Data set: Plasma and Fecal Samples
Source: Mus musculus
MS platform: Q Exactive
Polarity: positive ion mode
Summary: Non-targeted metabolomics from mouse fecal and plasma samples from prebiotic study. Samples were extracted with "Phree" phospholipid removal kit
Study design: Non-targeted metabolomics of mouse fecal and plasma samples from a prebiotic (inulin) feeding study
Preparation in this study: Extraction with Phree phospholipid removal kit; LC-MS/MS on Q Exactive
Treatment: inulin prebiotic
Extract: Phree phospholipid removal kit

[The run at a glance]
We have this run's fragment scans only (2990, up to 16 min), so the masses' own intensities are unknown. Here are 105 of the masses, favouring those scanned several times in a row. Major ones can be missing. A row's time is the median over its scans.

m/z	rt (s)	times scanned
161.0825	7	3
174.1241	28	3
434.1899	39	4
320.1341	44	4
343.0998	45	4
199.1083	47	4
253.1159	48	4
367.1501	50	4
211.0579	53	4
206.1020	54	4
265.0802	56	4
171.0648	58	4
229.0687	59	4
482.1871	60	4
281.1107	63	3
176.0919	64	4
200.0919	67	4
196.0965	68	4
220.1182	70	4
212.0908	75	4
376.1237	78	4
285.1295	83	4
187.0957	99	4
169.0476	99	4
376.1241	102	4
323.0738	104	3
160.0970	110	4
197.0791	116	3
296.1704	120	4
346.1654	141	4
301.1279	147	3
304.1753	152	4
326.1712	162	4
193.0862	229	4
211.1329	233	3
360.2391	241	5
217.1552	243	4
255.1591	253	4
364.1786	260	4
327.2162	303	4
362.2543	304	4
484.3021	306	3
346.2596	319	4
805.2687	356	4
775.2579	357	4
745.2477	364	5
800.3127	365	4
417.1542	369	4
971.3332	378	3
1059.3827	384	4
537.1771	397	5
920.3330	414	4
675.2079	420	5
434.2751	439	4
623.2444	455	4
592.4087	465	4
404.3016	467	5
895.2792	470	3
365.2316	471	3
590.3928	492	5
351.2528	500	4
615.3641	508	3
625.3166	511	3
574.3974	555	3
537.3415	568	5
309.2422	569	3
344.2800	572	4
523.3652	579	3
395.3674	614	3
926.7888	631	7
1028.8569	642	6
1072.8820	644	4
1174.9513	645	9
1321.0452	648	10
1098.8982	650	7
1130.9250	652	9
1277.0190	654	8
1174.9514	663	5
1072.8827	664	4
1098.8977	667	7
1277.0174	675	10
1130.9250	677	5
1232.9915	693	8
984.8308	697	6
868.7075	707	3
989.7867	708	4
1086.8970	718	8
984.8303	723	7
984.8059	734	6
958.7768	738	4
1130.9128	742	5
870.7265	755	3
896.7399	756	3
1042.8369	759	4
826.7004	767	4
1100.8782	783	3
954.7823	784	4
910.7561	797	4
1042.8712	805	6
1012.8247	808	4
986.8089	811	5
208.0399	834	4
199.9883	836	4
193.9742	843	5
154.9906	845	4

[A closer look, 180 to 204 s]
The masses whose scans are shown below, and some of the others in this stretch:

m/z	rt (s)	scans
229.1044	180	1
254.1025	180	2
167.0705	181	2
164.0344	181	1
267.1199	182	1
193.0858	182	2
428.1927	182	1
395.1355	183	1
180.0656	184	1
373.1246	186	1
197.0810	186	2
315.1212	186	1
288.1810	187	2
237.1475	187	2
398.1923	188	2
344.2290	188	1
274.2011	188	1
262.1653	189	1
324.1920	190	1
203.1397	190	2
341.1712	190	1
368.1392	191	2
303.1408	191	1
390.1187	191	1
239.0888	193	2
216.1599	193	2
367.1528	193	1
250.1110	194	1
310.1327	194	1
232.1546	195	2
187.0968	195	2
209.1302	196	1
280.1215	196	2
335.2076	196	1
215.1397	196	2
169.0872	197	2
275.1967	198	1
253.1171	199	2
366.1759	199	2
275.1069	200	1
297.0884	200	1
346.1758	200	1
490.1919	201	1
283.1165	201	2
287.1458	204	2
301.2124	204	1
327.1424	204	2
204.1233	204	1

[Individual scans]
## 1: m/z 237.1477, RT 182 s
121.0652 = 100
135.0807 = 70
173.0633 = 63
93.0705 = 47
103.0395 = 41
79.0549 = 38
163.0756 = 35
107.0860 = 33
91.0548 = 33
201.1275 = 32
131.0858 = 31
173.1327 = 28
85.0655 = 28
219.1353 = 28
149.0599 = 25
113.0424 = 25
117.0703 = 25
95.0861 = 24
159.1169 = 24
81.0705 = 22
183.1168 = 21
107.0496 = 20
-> Ion formula C14H21O3+; adduct and structure open. Estimated probability 1.00.
Peak assignments:
201.1275 C14H17O+ loss of 2 H2O
183.1168 C14H15+ loss of 3 H2O
173.1327 C13H17+ loss of CH2O2 + H2O
163.0756 C10H11O2+ loss of C4H10O
159.1169 C12H15+ loss of C2H6O3
149.0599 C9H9O2+ loss of C5H12O
135.0807 C9H11O+ loss of C5H10O2
131.0858 C10H11+ loss of C4H10O3
121.0652 C8H9O+ loss of C6H12O2
117.0703 C9H9+ loss of C5H12O3
107.0860 C8H11+ loss of C6H10O3
107.0496 C7H7O+ loss of C7H14O2
103.0395 C4H7O3+ loss of C10H14
95.0861 C7H11+ loss of C7H10O3
93.0705 C7H9+ loss of C7H12O3
91.0548 C7H7+ loss of C7H14O3
85.0655 C5H9O+ loss of C9H12O2
81.0705 C6H9+ loss of C8H12O3
79.0549 C6H7+ loss of C8H14O3

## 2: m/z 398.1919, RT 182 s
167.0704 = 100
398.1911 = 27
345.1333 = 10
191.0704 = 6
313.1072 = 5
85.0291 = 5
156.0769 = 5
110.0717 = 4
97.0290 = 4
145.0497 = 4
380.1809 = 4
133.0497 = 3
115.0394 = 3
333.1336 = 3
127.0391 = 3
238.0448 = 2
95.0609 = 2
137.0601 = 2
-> Likely formula C18H27N3O7 ([M+H]+, ion C18H28N3O7+). A better scan would help confirm this. Estimated probability 0.87.
Peak assignments:
398.1911 C18H28N3O7+ precursor
191.0704 C11H11O3+
167.0704 C9H11O3+
156.0769 C6H10N3O2+
145.0497 C6H9O4+
110.0717 C5H8N3+
97.0290 C5H5O2+
85.0291 C4H5O2+

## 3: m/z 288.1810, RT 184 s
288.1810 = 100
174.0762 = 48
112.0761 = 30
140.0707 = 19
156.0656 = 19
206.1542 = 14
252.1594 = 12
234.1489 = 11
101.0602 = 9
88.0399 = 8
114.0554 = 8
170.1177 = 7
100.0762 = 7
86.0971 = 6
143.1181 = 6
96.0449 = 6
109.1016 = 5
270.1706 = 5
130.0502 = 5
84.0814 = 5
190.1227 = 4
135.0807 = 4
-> Likely formula C14H25NO5 ([M+H]+, ion C14H26NO5+). Estimated probability 0.92. Class: Carboxylic acids and derivatives.
Peak assignments:
288.1810 C14H26NO5+ precursor
270.1706 C14H24NO4+ loss of H2O
252.1594 C14H22NO3+ loss of 2 H2O
234.1489 C14H20NO2+ loss of 3 H2O
206.1542 C13H20NO+
190.1227 C12H16NO+
174.0762 C7H12NO4+ loss of C7H14O
170.1177 C9H16NO2+ loss of C5H10O3
156.0656 C7H10NO3+ loss of C7H16O2
140.0707 C7H10NO2+ loss of C7H16O3
135.0807 C9H11O+
130.0502 C5H8NO3+ loss of C9H18O2
114.0554 C5H8NO2+ loss of C9H18O3
112.0761 C6H10NO+ loss of C8H16O4
109.1016 C8H13+ loss of C6H13NO5
101.0602 C5H9O2+ loss of C9H17NO3
100.0762 C5H10NO+ loss of C9H16O4
96.0449 C5H6NO+ loss of C9H20O4
88.0399 C3H6NO2+
86.0971 C5H12N+
84.0814 C5H10N+

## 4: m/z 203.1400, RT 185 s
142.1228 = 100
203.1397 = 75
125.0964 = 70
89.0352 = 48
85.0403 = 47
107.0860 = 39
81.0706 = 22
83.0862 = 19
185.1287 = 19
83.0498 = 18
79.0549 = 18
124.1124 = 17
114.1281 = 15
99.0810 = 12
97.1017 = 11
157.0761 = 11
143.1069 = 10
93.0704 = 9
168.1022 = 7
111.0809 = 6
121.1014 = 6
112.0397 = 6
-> Ion formula C9H19N2O3+; adduct and structure open. Estimated probability 1.00.
Peak assignments:
203.1397 C9H19N2O3+ precursor
185.1287 C9H17N2O2+ loss of H2O
168.1022 C9H14NO2+ loss of H2O + NH3
143.1069 C8H15O2+ loss of CH4N2O
142.1228 C8H16NO+ loss of CH3NO2
125.0964 C8H13O+ loss of CH6N2O2
124.1124 C8H14N+ loss of CH5NO3
114.1281 C7H16N+ loss of C2H3NO3
111.0809 C7H11O+ loss of C2H8N2O2
107.0860 C8H11+
99.0810 C6H11O+ loss of C3H8N2O2
97.1017 C7H13+ loss of C2H6N2O3
93.0704 C7H9+
89.0352 C2H5N2O2+ loss of C7H14O
85.0403 C3H5N2O+ loss of C6H14O2
83.0862 C6H11+ loss of C3H8N2O3
83.0498 C5H7O+ loss of C4H12N2O2
81.0706 C6H9+ loss of C3H10N2O3
79.0549 C6H7+

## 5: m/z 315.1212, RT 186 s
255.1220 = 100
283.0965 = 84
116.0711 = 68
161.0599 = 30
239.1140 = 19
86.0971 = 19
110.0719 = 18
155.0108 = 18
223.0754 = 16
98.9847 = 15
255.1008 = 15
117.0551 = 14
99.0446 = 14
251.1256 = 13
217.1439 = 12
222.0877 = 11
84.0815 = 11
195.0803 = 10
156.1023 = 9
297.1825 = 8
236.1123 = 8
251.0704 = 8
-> Precursor loses CH4O to 283.0965, C2H4O2 to 255.1008, H3PO4 to 217.1439. Fragments with one fitting formula: 156.1023 C8H14NO2+, 117.0551 C5H9O3+, 116.0711 C5H10NO2+, 110.0719 C5H8N3+, 99.0446 C5H7O2+, 86.0971 C5H12N+, 84.0815 C5H10N+.

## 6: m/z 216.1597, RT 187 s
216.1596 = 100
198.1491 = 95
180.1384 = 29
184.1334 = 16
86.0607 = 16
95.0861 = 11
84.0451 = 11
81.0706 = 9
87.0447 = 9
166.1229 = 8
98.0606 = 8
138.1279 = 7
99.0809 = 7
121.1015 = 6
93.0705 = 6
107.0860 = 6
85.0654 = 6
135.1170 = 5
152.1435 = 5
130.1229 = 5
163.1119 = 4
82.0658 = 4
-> Likely formula C11H21NO3 ([M+H]+, ion C11H22NO3+). Estimated probability 0.89.
Peak assignments:
216.1596 C11H22NO3+ precursor
198.1491 C11H20NO2+ loss of H2O
184.1334 C10H18NO2+ loss of CH4O
180.1384 C11H18NO+ loss of 2 H2O
166.1229 C10H16NO+
163.1119 C11H15O+ loss of 2 H2O + NH3
152.1435 C10H18N+ loss of CH2O2 + H2O
138.1279 C9H16N+ loss of C2H6O3
135.1170 C10H15+
130.1229 C7H16NO+ loss of C4H6O2
121.1015 C9H13+
107.0860 C8H11+
99.0809 C6H11O+ loss of C5H11NO2
98.0606 C5H8NO+ loss of C6H14O2
95.0861 C7H11+ loss of C4H11NO3
93.0705 C7H9+
87.0447 C4H7O2+ loss of C7H15NO
86.0607 C4H8NO+ loss of C7H14O2
85.0654 C5H9O+ loss of C6H13NO2
84.0451 C4H6NO+ loss of C7H16O2
82.0658 C5H8N+ loss of C6H14O3
81.0706 C6H9+ loss of C5H13NO3

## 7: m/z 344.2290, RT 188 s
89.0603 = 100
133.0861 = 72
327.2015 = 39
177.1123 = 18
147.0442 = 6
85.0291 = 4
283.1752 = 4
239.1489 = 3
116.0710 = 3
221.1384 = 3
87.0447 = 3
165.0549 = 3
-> [M+NH4]+ of C14H30O8: heptaethylene glycol, OCCOCCOCCOCCOCCOCCOCCO. Estimated probability 0.96.
Peak assignments:
327.2015 C14H31O8+ loss of NH3
177.1123 C8H17O4+ (*CCOCCOCCOCCO)
147.0442 C9H7O2+
133.0861 C6H13O3+ (*CCOCCOCCO)
89.0603 C4H9O2+ (*CCOCCO)
Candidates for C14H30O8 [M+NH4]+, with the chance of each:
heptaethylene glycol, OCCOCCOCCOCCOCCOCCOCCO 0.96
none of these 0.04

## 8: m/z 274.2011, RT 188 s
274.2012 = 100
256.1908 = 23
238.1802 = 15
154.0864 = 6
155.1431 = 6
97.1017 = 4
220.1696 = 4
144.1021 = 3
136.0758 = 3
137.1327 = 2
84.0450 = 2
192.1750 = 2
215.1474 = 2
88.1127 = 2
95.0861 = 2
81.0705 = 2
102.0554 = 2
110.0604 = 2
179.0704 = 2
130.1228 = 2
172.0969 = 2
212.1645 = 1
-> Likely formula C14H27NO4 ([M+H]+, ion C14H28NO4+). Estimated probability 0.82.
Peak assignments:
274.2012 C14H28NO4+ precursor
256.1908 C14H26NO3+ loss of H2O
238.1802 C14H24NO2+ loss of 2 H2O
220.1696 C14H22NO+ loss of 3 H2O
212.1645 C12H22NO2+ loss of C2H6O2
192.1750 C13H22N+
172.0969 C8H14NO3+ loss of C6H14O
155.1431 C10H19O+ loss of C4H9NO3
144.1021 C7H14NO2+ loss of C7H14O2
137.1327 C10H17+ loss of C4H11NO4
136.0758 C8H10NO+
130.1228 C7H16NO+ loss of C7H12O3
110.0604 C6H8NO+
102.0554 C4H8NO2+ loss of C10H20O2
97.1017 C7H13+ loss of C7H15NO4
95.0861 C7H11+ loss of C7H17NO4
88.1127 C5H14N+ loss of C9H14O4
84.0450 C4H6NO+ loss of C10H22O3
81.0705 C6H9+ loss of C8H19NO4

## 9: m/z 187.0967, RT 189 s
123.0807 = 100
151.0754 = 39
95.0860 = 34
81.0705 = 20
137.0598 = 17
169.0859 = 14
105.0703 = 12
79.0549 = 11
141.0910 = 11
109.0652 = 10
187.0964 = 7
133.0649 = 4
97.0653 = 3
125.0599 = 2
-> Likely formula C9H14O4 ([M+H]+, ion C9H15O4+). Estimated probability 0.82.
Peak assignments:
187.0964 C9H15O4+ precursor
169.0859 C9H13O3+ loss of H2O
151.0754 C9H11O2+ loss of 2 H2O
141.0910 C8H13O2+ loss of CH2O2
137.0598 C8H9O2+
133.0649 C9H9O+ loss of 3 H2O
123.0807 C8H11O+ loss of CH2O2 + H2O
109.0652 C7H9O+ loss of C2H6O3
105.0703 C8H9+
95.0860 C7H11+ loss of C2H4O4
81.0705 C6H9+ loss of C3H6O4
79.0549 C6H7+ loss of C3H8O4

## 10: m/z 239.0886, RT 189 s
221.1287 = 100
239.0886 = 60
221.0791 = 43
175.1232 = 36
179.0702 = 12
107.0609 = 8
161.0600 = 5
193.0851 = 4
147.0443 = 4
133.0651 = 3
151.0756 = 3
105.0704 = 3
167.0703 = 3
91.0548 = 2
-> Tentative composition C10H16NaO5+. This ion alone may not settle the call.

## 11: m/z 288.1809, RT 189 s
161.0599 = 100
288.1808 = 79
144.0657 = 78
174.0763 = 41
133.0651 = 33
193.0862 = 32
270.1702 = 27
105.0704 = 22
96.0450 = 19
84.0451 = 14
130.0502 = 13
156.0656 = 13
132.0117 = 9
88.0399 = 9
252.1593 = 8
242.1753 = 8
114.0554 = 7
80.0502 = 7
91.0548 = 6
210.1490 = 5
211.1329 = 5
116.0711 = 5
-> Ion formula C14H26NO5+; adduct and structure open. Estimated probability 0.91.
Peak assignments:
288.1808 C14H26NO5+ precursor
270.1702 C14H24NO4+ loss of H2O
252.1593 C14H22NO3+ loss of 2 H2O
242.1753 C13H24NO3+ loss of CH2O2
211.1329 C12H19O3+ loss of C2H7NO2
210.1490 C12H20NO2+ loss of C2H6O3
193.0862 C11H13O3+
174.0763 C7H12NO4+ loss of C7H14O
156.0656 C7H10NO3+ loss of C7H16O2
144.0657 C6H10NO3+ loss of C8H16O2
133.0651 C9H9O+
130.0502 C5H8NO3+ loss of C9H18O2
116.0711 C5H10NO2+ loss of C9H16O3
114.0554 C5H8NO2+ loss of C9H18O3
105.0704 C8H9+
96.0450 C5H6NO+ loss of C9H20O4
91.0548 C7H7+
88.0399 C3H6NO2+
84.0451 C4H6NO+
80.0502 C5H6N+

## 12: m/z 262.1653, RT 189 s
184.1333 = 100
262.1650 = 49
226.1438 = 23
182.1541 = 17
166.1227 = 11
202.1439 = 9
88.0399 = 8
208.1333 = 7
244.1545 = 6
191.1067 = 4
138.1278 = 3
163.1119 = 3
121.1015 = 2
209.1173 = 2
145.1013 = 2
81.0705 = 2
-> Ion formula C12H24NO5+; adduct and structure open. Estimated probability 1.00.
Peak assignments:
262.1650 C12H24NO5+ precursor
244.1545 C12H22NO4+ loss of H2O
226.1438 C12H20NO3+ loss of 2 H2O
208.1333 C12H18NO2+ loss of 3 H2O
202.1439 C10H20NO3+ loss of C2H4O2
191.1067 C12H15O2+
184.1333 C10H18NO2+ loss of C2H6O3
182.1541 C11H20NO+ loss of CH4O4
166.1227 C10H16NO+
88.0399 C3H6NO2+ loss of C9H18O3

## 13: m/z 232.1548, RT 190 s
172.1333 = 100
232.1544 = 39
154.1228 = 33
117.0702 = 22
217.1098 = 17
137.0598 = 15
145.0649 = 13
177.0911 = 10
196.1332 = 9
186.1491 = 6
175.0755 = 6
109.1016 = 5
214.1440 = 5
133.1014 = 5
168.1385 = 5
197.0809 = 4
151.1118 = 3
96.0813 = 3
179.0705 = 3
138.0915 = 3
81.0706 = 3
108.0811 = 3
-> Ion formula C11H22NO4+; adduct and structure open. Estimated probability 1.00.
Peak assignments:
232.1544 C11H22NO4+ precursor
214.1440 C11H20NO3+ loss of H2O
196.1332 C11H18NO2+ loss of 2 H2O
186.1491 C10H20NO2+ loss of CH2O2
172.1333 C9H18NO2+ loss of C2H4O2
168.1385 C10H18NO+ loss of CH2O2 + H2O
154.1228 C9H16NO+ loss of C2H6O3
137.0598 C8H9O2+
133.1014 C10H13+
117.0702 C9H9+
109.1016 C8H13+ loss of C3H9NO4

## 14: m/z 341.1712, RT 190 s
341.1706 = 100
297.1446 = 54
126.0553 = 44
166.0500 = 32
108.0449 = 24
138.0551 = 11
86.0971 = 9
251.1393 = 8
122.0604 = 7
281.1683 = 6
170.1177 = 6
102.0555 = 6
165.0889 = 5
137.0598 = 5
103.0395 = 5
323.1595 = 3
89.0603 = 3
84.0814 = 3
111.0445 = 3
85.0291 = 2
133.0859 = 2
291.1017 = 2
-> Likely formula C16H24N2O6 ([M+H]+, ion C16H25N2O6+). A better scan would help confirm this. Estimated probability 0.71.
Peak assignments:
341.1706 C16H25N2O6+ precursor
297.1446 C14H21N2O5+ loss of C2H4O
251.1393 C13H19N2O3+ loss of C3H6O3
170.1177 C9H16NO2+ loss of C7H9NO4
166.0500 C8H8NO3+ loss of C8H17NO3
138.0551 C7H8NO2+
137.0598 C8H9O2+
126.0553 C6H8NO2+
122.0604 C7H8NO+
111.0445 C6H7O2+
108.0449 C6H6NO+
103.0395 C4H7O3+
102.0555 C4H8NO2+
89.0603 C4H9O2+
86.0971 C5H12N+
85.0291 C4H5O2+
84.0814 C5H10N+

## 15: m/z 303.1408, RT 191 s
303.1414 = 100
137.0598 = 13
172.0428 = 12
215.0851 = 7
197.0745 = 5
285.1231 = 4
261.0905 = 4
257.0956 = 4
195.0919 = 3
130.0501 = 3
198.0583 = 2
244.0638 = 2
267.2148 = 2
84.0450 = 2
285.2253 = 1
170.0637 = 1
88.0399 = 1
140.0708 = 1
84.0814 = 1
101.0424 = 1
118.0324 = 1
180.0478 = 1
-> Fragments with one fitting formula: 88.0399 C3H6NO2+, 84.0814 C5H10N+, 84.0450 C4H6NO+.

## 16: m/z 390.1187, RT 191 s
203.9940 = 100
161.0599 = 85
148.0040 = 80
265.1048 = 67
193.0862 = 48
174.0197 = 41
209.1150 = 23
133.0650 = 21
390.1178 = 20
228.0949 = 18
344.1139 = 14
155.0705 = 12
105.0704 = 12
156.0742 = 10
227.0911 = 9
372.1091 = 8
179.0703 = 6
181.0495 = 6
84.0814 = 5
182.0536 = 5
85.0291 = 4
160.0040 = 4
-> Likely formula C14H25NO8S ([M+Na]+, ion C14H25NNaO8S+). This ion alone may not settle the call. Estimated probability 0.82.
Peak assignments:
390.1178 C14H25NNaO8S+ precursor
372.1091 C14H23NNaO7S+ loss of H2O
344.1139 C13H23NNaO6S+ loss of CH2O2
265.1048 C12H18NaO5+ loss of C2H7NO3S
227.0911 C11H15O5+
209.1150 C10H18NaO3+ loss of C4H7NO5S
193.0862 C11H13O3+
181.0495 C9H9O4+
179.0703 C10H11O3+
161.0599 C10H9O2+
155.0705 C8H11O3+
133.0650 C9H9O+
105.0704 C8H9+
85.0291 C4H5O2+
84.0814 C5H10N+

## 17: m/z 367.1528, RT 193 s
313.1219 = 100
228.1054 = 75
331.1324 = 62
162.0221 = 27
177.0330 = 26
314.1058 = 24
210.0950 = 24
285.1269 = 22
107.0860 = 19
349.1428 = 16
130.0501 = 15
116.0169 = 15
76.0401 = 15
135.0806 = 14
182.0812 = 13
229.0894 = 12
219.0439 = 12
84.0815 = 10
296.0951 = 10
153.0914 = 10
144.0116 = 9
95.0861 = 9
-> Candidate ion formulas, none certain: C14H27N2O7S+ 0.48. Precursor loses H2O to 349.1428, 2 H2O to 331.1324, 3 H2O to 313.1219. Fragments with one fitting formula: 135.0806 C9H11O+, 130.0501 C5H8NO3+, 107.0860 C8H11+, 95.0861 C7H11+, 84.0815 C5H10N+, 76.0401 C2H6NO2+.

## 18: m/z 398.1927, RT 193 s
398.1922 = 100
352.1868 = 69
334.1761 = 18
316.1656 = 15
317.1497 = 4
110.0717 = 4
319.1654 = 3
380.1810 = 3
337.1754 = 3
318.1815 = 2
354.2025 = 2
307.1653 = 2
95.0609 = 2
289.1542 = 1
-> Tentative composition C18H28N3O7+. Estimated probability 0.64.
Peak assignments:
398.1922 C18H28N3O7+ precursor
380.1810 C18H26N3O6+ loss of H2O
352.1868 C17H26N3O5+ loss of CH2O2
334.1761 C17H24N3O4+ loss of CH2O2 + H2O
319.1654 C17H23N2O4+ loss of CH5NO3
317.1497 C17H21N2O4+
316.1656 C17H22N3O3+
110.0717 C5H8N3+

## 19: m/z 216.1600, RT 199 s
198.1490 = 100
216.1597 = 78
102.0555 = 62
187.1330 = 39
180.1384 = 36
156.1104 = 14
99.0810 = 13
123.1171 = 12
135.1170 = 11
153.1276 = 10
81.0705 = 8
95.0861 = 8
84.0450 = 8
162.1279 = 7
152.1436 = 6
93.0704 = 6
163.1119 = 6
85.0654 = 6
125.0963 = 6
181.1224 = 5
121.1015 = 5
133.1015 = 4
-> Likely formula C11H21NO3 ([M+H]+, ion C11H22NO3+). Estimated probability 0.82.
Peak assignments:
216.1597 C11H22NO3+ precursor
198.1490 C11H20NO2+ loss of H2O
187.1330 C10H19O3+ loss of CH3N
181.1224 C11H17O2+ loss of H2O + NH3
180.1384 C11H18NO+ loss of 2 H2O
163.1119 C11H15O+ loss of 2 H2O + NH3
162.1279 C11H16N+ loss of 3 H2O
153.1276 C10H17O+ loss of CH5NO2
152.1436 C10H18N+ loss of CH2O2 + H2O
135.1170 C10H15+
133.1015 C10H13+
125.0963 C8H13O+ loss of C3H9NO2
123.1171 C9H15+ loss of C2H7NO3
121.1015 C9H13+
102.0555 C4H8NO2+ loss of C7H14O
99.0810 C6H11O+ loss of C5H11NO2
95.0861 C7H11+ loss of C4H11NO3
93.0704 C7H9+
85.0654 C5H9O+ loss of C6H13NO2
84.0450 C4H6NO+ loss of C7H16O2
81.0705 C6H9+ loss of C5H13NO3

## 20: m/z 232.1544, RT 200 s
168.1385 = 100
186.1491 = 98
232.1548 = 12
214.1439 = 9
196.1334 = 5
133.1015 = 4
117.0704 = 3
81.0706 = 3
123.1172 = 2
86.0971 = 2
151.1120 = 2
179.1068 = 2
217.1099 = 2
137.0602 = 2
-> Ion formula C11H22NO4+; adduct and structure open. Estimated probability 1.00.
Peak assignments:
232.1548 C11H22NO4+ precursor
214.1439 C11H20NO3+ loss of H2O
196.1334 C11H18NO2+ loss of 2 H2O
186.1491 C10H20NO2+ loss of CH2O2
168.1385 C10H18NO+ loss of CH2O2 + H2O
133.1015 C10H13+

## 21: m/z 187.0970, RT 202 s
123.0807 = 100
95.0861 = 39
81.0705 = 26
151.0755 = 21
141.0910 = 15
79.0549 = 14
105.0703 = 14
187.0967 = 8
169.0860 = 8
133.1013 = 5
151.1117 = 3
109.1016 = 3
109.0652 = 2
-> Ion formula C9H15O4+; adduct and structure open. Estimated probability 1.00.
Peak assignments:
187.0967 C9H15O4+ precursor
169.0860 C9H13O3+ loss of H2O
151.0755 C9H11O2+ loss of 2 H2O
141.0910 C8H13O2+ loss of CH2O2
123.0807 C8H11O+ loss of CH2O2 + H2O
105.0703 C8H9+
95.0861 C7H11+ loss of C2H4O4
81.0705 C6H9+ loss of C3H6O4
79.0549 C6H7+ loss of C3H8O4

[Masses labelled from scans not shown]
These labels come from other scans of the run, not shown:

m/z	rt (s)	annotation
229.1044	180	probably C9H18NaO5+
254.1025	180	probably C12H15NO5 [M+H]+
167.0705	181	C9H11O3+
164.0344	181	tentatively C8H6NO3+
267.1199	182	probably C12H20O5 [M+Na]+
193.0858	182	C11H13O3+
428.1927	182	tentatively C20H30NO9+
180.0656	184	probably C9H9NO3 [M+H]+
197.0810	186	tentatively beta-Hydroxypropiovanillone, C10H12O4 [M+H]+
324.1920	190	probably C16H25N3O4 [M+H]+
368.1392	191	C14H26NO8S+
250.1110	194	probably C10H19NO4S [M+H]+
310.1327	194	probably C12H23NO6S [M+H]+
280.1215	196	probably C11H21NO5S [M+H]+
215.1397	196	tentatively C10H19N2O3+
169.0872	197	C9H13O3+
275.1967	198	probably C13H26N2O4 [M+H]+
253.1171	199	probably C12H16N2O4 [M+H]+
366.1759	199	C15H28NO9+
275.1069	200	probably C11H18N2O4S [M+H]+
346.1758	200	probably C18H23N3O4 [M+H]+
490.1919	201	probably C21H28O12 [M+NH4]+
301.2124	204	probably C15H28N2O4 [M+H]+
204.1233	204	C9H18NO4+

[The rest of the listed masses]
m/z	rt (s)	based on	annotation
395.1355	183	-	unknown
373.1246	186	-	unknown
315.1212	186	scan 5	unknown
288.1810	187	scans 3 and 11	probably C14H25NO5 [M+H]+
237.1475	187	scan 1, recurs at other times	C14H21O3+ (perhaps background, or a peak's tail)
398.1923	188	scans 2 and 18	probably C18H27N3O7 [M+H]+
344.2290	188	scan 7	heptaethylene glycol, C14H30O8 [M+NH4]+, usually a lab contaminant
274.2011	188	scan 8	probably C14H27NO4 [M+H]+
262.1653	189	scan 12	C12H24NO5+
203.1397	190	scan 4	C9H19N2O3+
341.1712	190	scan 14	probably C16H24N2O6 [M+H]+
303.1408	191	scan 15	unknown
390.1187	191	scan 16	probably C14H25NO8S [M+Na]+
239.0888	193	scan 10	tentatively C10H16NaO5+
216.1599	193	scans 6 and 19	probably C11H21NO3 [M+H]+
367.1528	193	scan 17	unknown
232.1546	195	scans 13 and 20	C11H22NO4+
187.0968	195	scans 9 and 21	probably C9H14O4 [M+H]+
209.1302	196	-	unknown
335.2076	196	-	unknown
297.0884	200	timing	probably [M+Na]+ of the molecule that gives 275.1069 (C11H18N2O4S)
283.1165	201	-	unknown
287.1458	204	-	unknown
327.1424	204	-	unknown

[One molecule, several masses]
- At 200 s, 2 masses probably come from one molecule, C11H18N2O4S: 275.1069 [M+H]+ and 297.0884 [M+Na]+.